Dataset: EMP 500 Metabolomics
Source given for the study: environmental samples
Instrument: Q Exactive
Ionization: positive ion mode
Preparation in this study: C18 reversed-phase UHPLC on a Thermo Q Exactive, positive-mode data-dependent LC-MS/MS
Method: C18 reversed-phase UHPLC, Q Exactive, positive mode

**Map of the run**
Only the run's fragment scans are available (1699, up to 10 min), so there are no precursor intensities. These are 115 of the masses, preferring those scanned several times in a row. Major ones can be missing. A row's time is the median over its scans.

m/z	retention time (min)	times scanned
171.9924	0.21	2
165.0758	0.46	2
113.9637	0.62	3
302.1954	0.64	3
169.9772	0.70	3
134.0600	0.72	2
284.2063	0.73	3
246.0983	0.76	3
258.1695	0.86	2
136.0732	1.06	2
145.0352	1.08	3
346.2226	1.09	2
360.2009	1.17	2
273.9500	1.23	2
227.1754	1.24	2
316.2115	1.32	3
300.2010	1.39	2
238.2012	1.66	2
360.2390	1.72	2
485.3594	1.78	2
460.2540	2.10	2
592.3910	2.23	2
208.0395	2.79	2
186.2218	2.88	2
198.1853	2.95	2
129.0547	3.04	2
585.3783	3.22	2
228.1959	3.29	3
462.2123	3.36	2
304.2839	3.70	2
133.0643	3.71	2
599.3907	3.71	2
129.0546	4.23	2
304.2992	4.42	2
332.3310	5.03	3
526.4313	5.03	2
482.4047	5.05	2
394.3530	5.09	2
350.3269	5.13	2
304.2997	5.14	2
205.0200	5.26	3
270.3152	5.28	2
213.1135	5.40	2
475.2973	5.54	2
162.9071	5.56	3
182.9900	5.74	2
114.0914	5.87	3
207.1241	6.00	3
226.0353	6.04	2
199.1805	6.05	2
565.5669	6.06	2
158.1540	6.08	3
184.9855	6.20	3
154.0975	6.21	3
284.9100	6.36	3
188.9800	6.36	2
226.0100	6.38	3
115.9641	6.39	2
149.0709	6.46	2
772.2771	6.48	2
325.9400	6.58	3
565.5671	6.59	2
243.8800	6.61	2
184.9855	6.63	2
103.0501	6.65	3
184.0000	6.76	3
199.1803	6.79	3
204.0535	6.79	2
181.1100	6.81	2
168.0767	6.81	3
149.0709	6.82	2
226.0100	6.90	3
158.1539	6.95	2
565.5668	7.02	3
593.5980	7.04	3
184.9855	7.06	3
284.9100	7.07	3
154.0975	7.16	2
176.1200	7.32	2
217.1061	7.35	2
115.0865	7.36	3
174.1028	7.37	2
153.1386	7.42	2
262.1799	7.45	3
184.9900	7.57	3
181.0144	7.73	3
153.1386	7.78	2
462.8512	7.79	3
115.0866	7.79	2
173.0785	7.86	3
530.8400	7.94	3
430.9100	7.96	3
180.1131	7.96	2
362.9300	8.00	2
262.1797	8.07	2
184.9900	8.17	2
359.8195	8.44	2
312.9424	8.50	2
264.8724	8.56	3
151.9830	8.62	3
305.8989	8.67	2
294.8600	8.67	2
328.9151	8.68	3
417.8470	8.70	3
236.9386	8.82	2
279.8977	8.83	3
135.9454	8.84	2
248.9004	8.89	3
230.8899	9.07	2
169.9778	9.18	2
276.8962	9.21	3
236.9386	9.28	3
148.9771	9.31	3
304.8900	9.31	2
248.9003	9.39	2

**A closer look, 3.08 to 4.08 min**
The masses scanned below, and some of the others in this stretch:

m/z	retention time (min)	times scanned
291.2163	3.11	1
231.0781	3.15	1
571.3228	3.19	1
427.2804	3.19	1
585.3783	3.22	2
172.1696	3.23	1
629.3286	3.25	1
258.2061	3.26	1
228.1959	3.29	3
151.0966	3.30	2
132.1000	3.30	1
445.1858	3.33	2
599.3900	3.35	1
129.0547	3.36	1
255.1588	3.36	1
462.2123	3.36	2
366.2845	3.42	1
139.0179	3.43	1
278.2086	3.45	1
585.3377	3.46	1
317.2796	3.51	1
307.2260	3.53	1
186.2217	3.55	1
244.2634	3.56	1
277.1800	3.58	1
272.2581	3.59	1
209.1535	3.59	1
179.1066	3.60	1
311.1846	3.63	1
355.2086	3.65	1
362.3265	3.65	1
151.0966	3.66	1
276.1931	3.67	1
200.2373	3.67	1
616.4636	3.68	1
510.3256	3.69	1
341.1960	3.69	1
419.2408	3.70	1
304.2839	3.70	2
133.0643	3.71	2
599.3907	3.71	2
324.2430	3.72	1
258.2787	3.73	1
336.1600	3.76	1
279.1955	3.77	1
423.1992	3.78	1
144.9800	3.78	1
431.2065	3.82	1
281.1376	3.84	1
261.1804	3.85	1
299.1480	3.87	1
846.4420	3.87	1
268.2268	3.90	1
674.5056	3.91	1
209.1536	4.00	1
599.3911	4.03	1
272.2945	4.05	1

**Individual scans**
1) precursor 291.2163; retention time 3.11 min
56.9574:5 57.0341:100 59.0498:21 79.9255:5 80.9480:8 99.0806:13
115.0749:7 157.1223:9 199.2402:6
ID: Ion C15H31O5+, likely [M+H]+ of C15H30O5; structure open. Class: Organooxygen compounds.
Structure candidates, most likely first:
  C=CCOCC(C)OCC(C)OCC(C)OCC(C)O as [M+H]+: 0.34
  2-[2-[2-(2-prop-2-enoxypropoxy)propoxy]propoxy]propan-1-ol, C=CCOC(C)COC(C)COC(C)COC(C)CO as [M+H]+: 0.12
  PPG (5), CC(O)COC(C)COC(C)COC(C)COC(C)CO as [M+H-H2O]+: 0.07
  something else: 0.47
Fragment ions:
  57.0341: C3H5O+
  59.0498: C3H7O+
  99.0806: C6H11O+ (loss of C9H20O4)
  115.0749: C6H11O2+ (loss of C9H20O3)
  157.1223: C9H17O2+ (loss of C6H14O3)

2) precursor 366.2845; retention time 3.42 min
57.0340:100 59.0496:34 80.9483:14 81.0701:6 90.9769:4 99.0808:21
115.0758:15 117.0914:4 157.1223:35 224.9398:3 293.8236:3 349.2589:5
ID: Ion C18H40NO6+, likely [M+NH4]+ of C18H36O6; structure open.
Structure candidates for C18H36O6 [M+NH4]+, most likely first:
  C=CCOCC(C)OCC(C)OCC(C)OCC(C)OCC(C)O: 0.38
  C=CCOC(C)COC(C)COC(C)COC(C)COC(C)CO: 0.17
  CC1COC(C)COC(C)COC(C)COC(C)COC(C)CO1: 0.16
  something else: 0.29
Fragment ions:
  57.0340: C3H5O+
  59.0496: C3H7O+
  81.0701: C6H9+
  99.0808: C6H11O+
  115.0758: C6H11O2+
  157.1223: C9H17O2+
  349.2589: C18H37O6+ (loss of NH3)

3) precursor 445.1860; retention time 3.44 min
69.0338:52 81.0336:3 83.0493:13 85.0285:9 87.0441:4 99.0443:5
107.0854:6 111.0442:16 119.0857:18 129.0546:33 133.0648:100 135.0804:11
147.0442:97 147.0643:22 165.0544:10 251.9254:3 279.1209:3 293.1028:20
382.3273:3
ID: The ion is C24H29O8+. Another ion of the same compound would help confirm this.
Fragment ions:
  69.0338: C4H5O+
  83.0493: C5H7O+
  85.0285: C4H5O2+
  99.0443: C5H7O2+
  107.0854: C8H11+
  111.0442: C6H7O2+
  119.0857: C9H11+
  129.0546: C6H9O3+
  133.0648: C9H9O+
  135.0804: C9H11O+
  147.0442: C9H7O2+
  147.0643: C6H11O4+
  165.0544: C9H9O3+
  293.1028: C15H17O6+ (loss of C9H12O2)

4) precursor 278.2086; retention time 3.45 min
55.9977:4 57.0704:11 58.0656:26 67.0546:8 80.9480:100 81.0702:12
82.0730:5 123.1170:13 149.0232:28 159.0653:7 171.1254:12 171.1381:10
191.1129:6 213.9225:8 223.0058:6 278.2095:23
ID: By mass alone: 171.1381 C10H19O2+, 123.1170 C9H15+, 81.0702 C6H9+, 67.0546 C5H7+, 58.0656 C3H8N+, 57.0704 C4H9+.

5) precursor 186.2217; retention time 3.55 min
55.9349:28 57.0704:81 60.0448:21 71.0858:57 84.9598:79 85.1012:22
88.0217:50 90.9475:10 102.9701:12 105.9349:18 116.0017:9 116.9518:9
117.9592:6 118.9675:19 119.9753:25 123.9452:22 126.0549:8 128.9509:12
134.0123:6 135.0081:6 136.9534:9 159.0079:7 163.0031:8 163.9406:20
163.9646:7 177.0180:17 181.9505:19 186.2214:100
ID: The ion is C12H28N+. Some main peaks are unassigned, so the spectrum may be mixed.

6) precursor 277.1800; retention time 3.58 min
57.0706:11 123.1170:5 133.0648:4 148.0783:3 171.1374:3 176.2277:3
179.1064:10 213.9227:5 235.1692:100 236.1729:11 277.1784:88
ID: Ion C17H25O3+, likely [M+H]+ of C17H24O3; structure open.
Structure candidates for C17H24O3 [M+H]+, most likely first:
  (2,6-ditert-butyl-4-formylphenyl) acetate, CC(=O)Oc1c(C(C)(C)C)cc(C=O)cc1C(C)(C)C: 0.20
  (2,4-ditert-butyl-6-formylphenyl) acetate, CC(=O)Oc1c(C=O)cc(C(C)(C)C)cc1C(C)(C)C: 0.05
  (3,6-ditert-butyl-2-formylphenyl) acetate, CC(=O)Oc1c(C(C)(C)C)ccc(C(C)(C)C)c1C=O: 0.03
  CC(=O)OC=C1C=C(C(C)(C)C)C(=O)C(C(C)(C)C)=C1: 0.03
  something else: 0.69
Fragment ions:
  57.0706: C4H9+
  123.1170: C9H15+ (loss of C8H10O3)
  179.1064: C11H15O2+ (loss of C6H10O)
  235.1692: C15H23O2+ (loss of C2H2O)
  277.1784: C17H25O3+ precursor

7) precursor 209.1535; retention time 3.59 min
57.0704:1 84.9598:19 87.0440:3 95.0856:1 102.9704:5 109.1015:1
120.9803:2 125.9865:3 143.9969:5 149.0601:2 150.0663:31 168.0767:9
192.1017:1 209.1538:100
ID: The ion is C13H21O2+. A better scan would help confirm this.

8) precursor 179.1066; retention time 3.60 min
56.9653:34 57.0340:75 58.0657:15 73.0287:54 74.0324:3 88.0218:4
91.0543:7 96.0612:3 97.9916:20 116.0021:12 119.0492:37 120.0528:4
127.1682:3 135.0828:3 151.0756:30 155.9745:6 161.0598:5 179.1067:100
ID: Ion C11H15O2+, likely [M+H]+ of C11H14O2; structure open.
Structure candidates for C11H14O2 [M+H]+, most likely first:
  1-(4-ethoxyphenyl)propan-1-one, CCOc1ccc(C(=O)CC)cc1: 0.10
  something else: 0.90
Fragment ions:
  57.0340: C3H5O+ (loss of C8H10O)
  73.0287: C3H5O2+ (loss of C8H10)
  91.0543: C7H7+ (loss of C4H8O2)
  119.0492: C8H7O+ (loss of C3H8O)
  151.0756: C9H11O2+ (loss of C2H4)
  179.1067: C11H15O2+ precursor

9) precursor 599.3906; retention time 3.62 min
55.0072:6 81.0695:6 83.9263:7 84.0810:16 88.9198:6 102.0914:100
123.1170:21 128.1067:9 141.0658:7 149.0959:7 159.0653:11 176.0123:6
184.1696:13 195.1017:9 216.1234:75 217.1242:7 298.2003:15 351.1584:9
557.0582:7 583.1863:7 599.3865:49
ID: By mass alone: 159.0653 C7H11O4+, 149.0959 C10H13O+, 141.0658 C6H9N2O2+, 123.1170 C9H15+, 102.0914 C5H12NO+, 84.0810 C5H10N+, 81.0695 C6H9+. Commonly read as 84.0810 (lysine or pipecolate immonium), though other structures fit. Tentative formulas, best first: C31H55N2O9+, score 0.40.

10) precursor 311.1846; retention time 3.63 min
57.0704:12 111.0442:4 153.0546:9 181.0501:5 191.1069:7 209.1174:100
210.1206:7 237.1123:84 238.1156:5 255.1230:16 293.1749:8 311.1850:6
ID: Ion C17H27O5+, likely [M+H]+ of C17H26O5; structure open.
Fragment ions:
  57.0704: C4H9+
  111.0442: C6H7O2+
  153.0546: C8H9O3+ (loss of C9H18O2)
  181.0501: C9H9O4+ (loss of C8H18O)
  191.1069: C12H15O2+ (loss of C5H12O3)
  209.1174: C12H17O3+ (loss of C5H10O2)
  237.1123: C13H17O4+ (loss of C4H10O)
  255.1230: C13H19O5+ (loss of C4H8)
  293.1749: C17H25O4+ (loss of H2O)
  311.1850: C17H27O5+ precursor

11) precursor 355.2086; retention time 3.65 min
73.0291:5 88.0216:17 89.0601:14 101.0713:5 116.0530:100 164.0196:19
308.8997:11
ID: Tentative formulas, best first: C15H35N2O3S2+, score 0.74. If right, neutral C15H34N2O3S2, [M+H]+. Assuming C15H35N2O3S2+: peaks explained: 164.0196 C5H10NOS2+, 116.0530 C5H10NS+, 101.0713 C4H9N2O+, 88.0216 C3H6NS+, 73.0291 C3H5O2+.

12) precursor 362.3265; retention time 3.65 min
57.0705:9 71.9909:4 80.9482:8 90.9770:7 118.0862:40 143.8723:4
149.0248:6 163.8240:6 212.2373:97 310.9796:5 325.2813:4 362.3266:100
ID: Ion C20H44NO4+, likely [M+H]+ of C20H43NO4; structure open. Class: Organonitrogen compounds.
Fragment ions:
  57.0705: C4H9+
  118.0862: C5H12NO2+
  212.2373: C14H30N+ (loss of C6H14O4)
  362.3266: C20H44NO4+ precursor

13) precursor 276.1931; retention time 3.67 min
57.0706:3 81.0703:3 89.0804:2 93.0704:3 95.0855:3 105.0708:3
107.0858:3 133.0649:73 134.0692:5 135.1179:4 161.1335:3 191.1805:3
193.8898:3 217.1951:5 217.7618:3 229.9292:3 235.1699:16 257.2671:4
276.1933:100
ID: Best ion formula, uncertain: C15H27NNaO2+. Another ion of the same compound would help confirm this.
Fragment ions:
  57.0706: C4H9+
  105.0708: C8H9+
  133.0649: C9H9O+
  135.1179: C10H15+ (loss of C5H12NNaO2)
  235.1699: C15H23O2+
  276.1933: C15H27NNaO2+ precursor

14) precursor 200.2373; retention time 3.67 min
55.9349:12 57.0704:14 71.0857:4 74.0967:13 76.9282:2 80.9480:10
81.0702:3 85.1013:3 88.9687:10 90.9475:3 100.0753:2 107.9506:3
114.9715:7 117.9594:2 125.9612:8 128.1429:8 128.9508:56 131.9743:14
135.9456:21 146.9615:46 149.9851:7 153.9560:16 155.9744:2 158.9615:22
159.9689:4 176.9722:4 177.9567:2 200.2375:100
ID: Best ion formula, uncertain: C13H30N+. Some main peaks are unassigned, so the spectrum may be mixed.

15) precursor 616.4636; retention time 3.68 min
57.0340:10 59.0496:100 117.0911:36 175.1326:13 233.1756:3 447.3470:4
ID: Likely PPG (10), CC(O)COC(C)COC(C)COC(C)COC(C)COC(C)COC(C)COC(C)COC(C)COC(C)CO (C30H62O11, [M+NH4]+).
Structure candidates for C30H62O11 [M+NH4]+, most likely first:
  PPG (10), CC(O)COC(C)COC(C)COC(C)COC(C)COC(C)COC(C)COC(C)COC(C)COC(C)CO: 0.81
  CC(O)COC(C)COC(C)COC(C)COC(C)COCC(C)OCC(C)OCC(C)OCC(C)OCC(C)O: 0.06
  something else: 0.13
Fragment ions:
  57.0340: C3H5O+
  59.0496: C3H7O+
  117.0911: C6H13O2+
  175.1326: C9H19O3+

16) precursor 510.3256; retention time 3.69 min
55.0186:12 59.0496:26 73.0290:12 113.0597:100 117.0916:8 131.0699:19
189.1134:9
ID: Ion C24H48NO10+, likely [M+NH4]+ of C24H44O10; structure open.
Fragment ions:
  55.0186: C3H3O+
  59.0496: C3H7O+
  73.0290: C3H5O2+
  113.0597: C6H9O2+
  117.0916: C6H13O2+
  131.0699: C6H11O3+

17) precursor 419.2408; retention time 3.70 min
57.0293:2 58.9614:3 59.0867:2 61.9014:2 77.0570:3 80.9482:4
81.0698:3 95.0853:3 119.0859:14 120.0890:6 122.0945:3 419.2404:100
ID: The ion is C22H36NaO6+. A better scan would help confirm this.

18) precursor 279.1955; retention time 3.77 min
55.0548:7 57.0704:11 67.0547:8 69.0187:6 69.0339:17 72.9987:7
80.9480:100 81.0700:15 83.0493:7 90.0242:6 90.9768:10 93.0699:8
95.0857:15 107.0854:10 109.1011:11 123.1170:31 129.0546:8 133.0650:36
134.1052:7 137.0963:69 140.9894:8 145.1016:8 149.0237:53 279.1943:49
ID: The ion is C17H27O3+.
Structure candidates, most likely first:
  10-Deoxymethynolide, CCC1OC(=O)C(C)C(O)C(C)CC(C)C(=O)C=CC1C as [M+H-H2O]+: 0.12
  7-Deacetoxyolepupuane, CC(=O)OC1OC=C2CCC3C(C)(C)CCCC3(C)C21 as [M+H]+: 0.07
  C=C1CCCC(C)(C)C1CC=C(C=O)CCOC(C)=O as [M+H]+: 0.06
  something else: 0.75
Fragment ions:
  55.0548: C4H7+
  57.0704: C4H9+
  67.0547: C5H7+
  69.0339: C4H5O+
  81.0700: C6H9+ (loss of C11H18O3)
  83.0493: C5H7O+ (loss of C12H20O2)
  93.0699: C7H9+ (loss of C10H18O3)
  95.0857: C7H11+ (loss of C10H16O3)
  107.0854: C8H11+ (loss of C9H16O3)
  109.1011: C8H13+ (loss of C9H14O3)
  123.1170: C9H15+ (loss of C8H12O3)
  129.0546: C6H9O3+ (loss of C11H18)
  133.0650: C9H9O+ (loss of C8H18O2)
  137.0963: C9H13O+ (loss of C8H14O2)
  145.1016: C11H13+ (loss of C6H14O3)
  279.1943: C17H27O3+ precursor

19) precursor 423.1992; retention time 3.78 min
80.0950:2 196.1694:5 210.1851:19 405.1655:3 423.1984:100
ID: The ion is C20H32NaO8+. Another ion of the same compound would help confirm this.

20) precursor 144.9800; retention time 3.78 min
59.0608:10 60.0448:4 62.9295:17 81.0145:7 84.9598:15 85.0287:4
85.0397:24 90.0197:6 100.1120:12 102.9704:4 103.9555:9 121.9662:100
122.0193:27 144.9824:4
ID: Losses from the precursor: C2H4O2 to 84.9598.

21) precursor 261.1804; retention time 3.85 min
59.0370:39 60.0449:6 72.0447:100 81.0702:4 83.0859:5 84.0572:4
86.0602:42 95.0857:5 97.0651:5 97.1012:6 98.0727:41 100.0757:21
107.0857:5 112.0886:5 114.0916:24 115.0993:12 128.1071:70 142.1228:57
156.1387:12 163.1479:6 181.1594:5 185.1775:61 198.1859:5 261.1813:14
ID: Ion C12H25N2O4+, likely [M+H]+ of C12H24N2O4; structure open.
Fragment ions:
  60.0449: C2H6NO+
  72.0447: C3H6NO+ (loss of C9H19NO3)
  83.0859: C6H11+ (loss of C6H14N2O4)
  86.0602: C4H8NO+ (loss of C8H17NO3)
  95.0857: C7H11+ (loss of C5H14N2O4)
  97.0651: C6H9O+ (loss of C6H16N2O3)
  97.1012: C7H13+ (loss of C5H12N2O4)
  100.0757: C5H10NO+ (loss of C7H15NO3)
  107.0857: C8H11+
  114.0916: C6H12NO+ (loss of C6H13NO3)
  128.1071: C7H14NO+ (loss of C5H11NO3)
  142.1228: C8H16NO+ (loss of C4H9NO3)
  156.1387: C9H18NO+ (loss of C3H7NO3)
  261.1813: C12H25N2O4+ precursor

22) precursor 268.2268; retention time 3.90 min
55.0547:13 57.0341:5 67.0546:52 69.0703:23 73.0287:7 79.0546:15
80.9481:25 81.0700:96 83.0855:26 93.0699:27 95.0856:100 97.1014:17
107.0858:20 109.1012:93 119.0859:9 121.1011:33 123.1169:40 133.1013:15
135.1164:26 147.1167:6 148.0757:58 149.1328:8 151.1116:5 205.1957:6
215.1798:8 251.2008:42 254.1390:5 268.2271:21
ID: The ion is C16H30NO2+.
Fragment ions:
  55.0547: C4H7+
  57.0341: C3H5O+
  67.0546: C5H7+
  69.0703: C5H9+ (loss of C11H21NO2)
  73.0287: C3H5O2+ (loss of C13H25N)
  79.0546: C6H7+ (loss of C10H23NO2)
  81.0700: C6H9+ (loss of C10H21NO2)
  83.0855: C6H11+ (loss of C10H19NO2)
  93.0699: C7H9+ (loss of C9H21NO2)
  95.0856: C7H11+ (loss of C9H19NO2)
  97.1014: C7H13+ (loss of C9H17NO2)
  107.0858: C8H11+ (loss of C8H19NO2)
  109.1012: C8H13+ (loss of C8H17NO2)
  119.0859: C9H11+
  121.1011: C9H13+ (loss of C7H17NO2)
  123.1169: C9H15+ (loss of C7H15NO2)
  133.1013: C10H13+
  135.1164: C10H15+ (loss of C6H15NO2)
  147.1167: C11H15+
  149.1328: C11H17+ (loss of C5H13NO2)
  151.1116: C10H15O+ (loss of C6H15NO)
  205.1957: C15H25+ (loss of CH5NO2)
  215.1798: C16H23+ (loss of 2 H2O + NH3)
  251.2008: C16H27O2+ (loss of NH3)
  268.2271: C16H30NO2+ precursor

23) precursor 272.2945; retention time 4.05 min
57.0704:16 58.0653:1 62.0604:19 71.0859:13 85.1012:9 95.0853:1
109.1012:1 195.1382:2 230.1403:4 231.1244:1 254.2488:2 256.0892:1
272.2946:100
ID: Ion C17H38NO+, likely [M+H]+ of C17H37NO; structure open.
Structure candidates for C17H37NO [M+H]+, most likely first:
  CCCCCCCCCCCCCC(C)NCCO (in silico): 0.17
  something else: 0.83
Fragment ions:
  57.0704: C4H9+
  58.0653: C3H8N+
  62.0604: C2H8NO+
  71.0859: C5H11+
  85.1012: C6H13+ (loss of C11H25NO)
  95.0853: C7H11+
  109.1012: C8H13+
  272.2946: C17H38NO+ precursor

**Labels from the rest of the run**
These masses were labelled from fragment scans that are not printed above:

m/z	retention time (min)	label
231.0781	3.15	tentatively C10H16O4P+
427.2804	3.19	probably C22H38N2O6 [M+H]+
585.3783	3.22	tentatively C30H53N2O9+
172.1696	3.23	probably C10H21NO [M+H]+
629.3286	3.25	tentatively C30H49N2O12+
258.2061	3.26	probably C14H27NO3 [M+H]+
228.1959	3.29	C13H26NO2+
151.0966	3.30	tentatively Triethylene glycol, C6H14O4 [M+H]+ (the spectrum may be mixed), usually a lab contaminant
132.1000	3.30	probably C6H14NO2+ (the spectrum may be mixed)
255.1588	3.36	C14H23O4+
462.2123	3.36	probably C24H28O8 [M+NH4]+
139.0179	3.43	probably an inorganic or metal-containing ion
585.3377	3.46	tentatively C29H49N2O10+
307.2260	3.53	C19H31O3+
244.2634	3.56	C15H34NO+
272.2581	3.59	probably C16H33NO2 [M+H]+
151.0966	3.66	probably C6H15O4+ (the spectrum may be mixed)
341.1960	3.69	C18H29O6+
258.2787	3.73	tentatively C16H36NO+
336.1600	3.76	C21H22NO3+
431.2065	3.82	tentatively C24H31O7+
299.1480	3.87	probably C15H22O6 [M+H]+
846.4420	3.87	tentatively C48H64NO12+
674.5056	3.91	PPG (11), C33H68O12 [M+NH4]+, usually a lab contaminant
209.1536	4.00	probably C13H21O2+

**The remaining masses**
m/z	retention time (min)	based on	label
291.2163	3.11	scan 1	probably C15H30O5 [M+H]+
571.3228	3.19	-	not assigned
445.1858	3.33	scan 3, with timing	probably [M+H]+ of the molecule that gives 462.2123 (C24H28O8)
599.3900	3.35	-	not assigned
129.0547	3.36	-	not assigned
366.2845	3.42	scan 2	probably C18H36O6 [M+NH4]+
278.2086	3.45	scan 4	not assigned
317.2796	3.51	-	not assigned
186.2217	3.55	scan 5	probably C12H28N+ (the spectrum may be mixed)
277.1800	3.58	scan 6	probably C17H24O3 [M+H]+
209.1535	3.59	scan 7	probably C13H21O2+
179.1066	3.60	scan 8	probably C11H14O2 [M+H]+
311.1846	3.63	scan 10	probably C17H26O5 [M+H]+
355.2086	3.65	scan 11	not assigned
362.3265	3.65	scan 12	probably C20H43NO4 [M+H]+
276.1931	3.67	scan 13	tentatively C15H27NNaO2+
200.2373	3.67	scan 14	tentatively C13H30N+ (the spectrum may be mixed)
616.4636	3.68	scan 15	likely PPG (10), C30H62O11 [M+NH4]+, usually a lab contaminant
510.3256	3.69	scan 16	probably C24H44O10 [M+NH4]+
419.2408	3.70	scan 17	probably C22H36NaO6+
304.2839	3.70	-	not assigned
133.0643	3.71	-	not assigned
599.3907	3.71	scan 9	not assigned
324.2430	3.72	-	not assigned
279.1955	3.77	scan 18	C17H27O3+
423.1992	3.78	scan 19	probably C20H32NaO8+
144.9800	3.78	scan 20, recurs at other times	not assigned (perhaps background, or a peak's tail)
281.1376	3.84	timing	probably [M+H-H2O]+ of the molecule that gives 299.1480 (C15H22O6)
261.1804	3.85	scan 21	probably C12H24N2O4 [M+H]+
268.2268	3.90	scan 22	C16H30NO2+
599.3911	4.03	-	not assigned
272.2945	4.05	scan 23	probably C17H37NO [M+H]+

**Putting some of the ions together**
- At 3.36 min, 2 masses probably come from one molecule, C24H28O8: 462.2123 [M+NH4]+ and 445.1858 [M+H]+.
- At 3.87 min, 2 masses probably come from one molecule, C15H22O6: 299.1480 [M+H]+ and 281.1376 [M+H-H2O]+.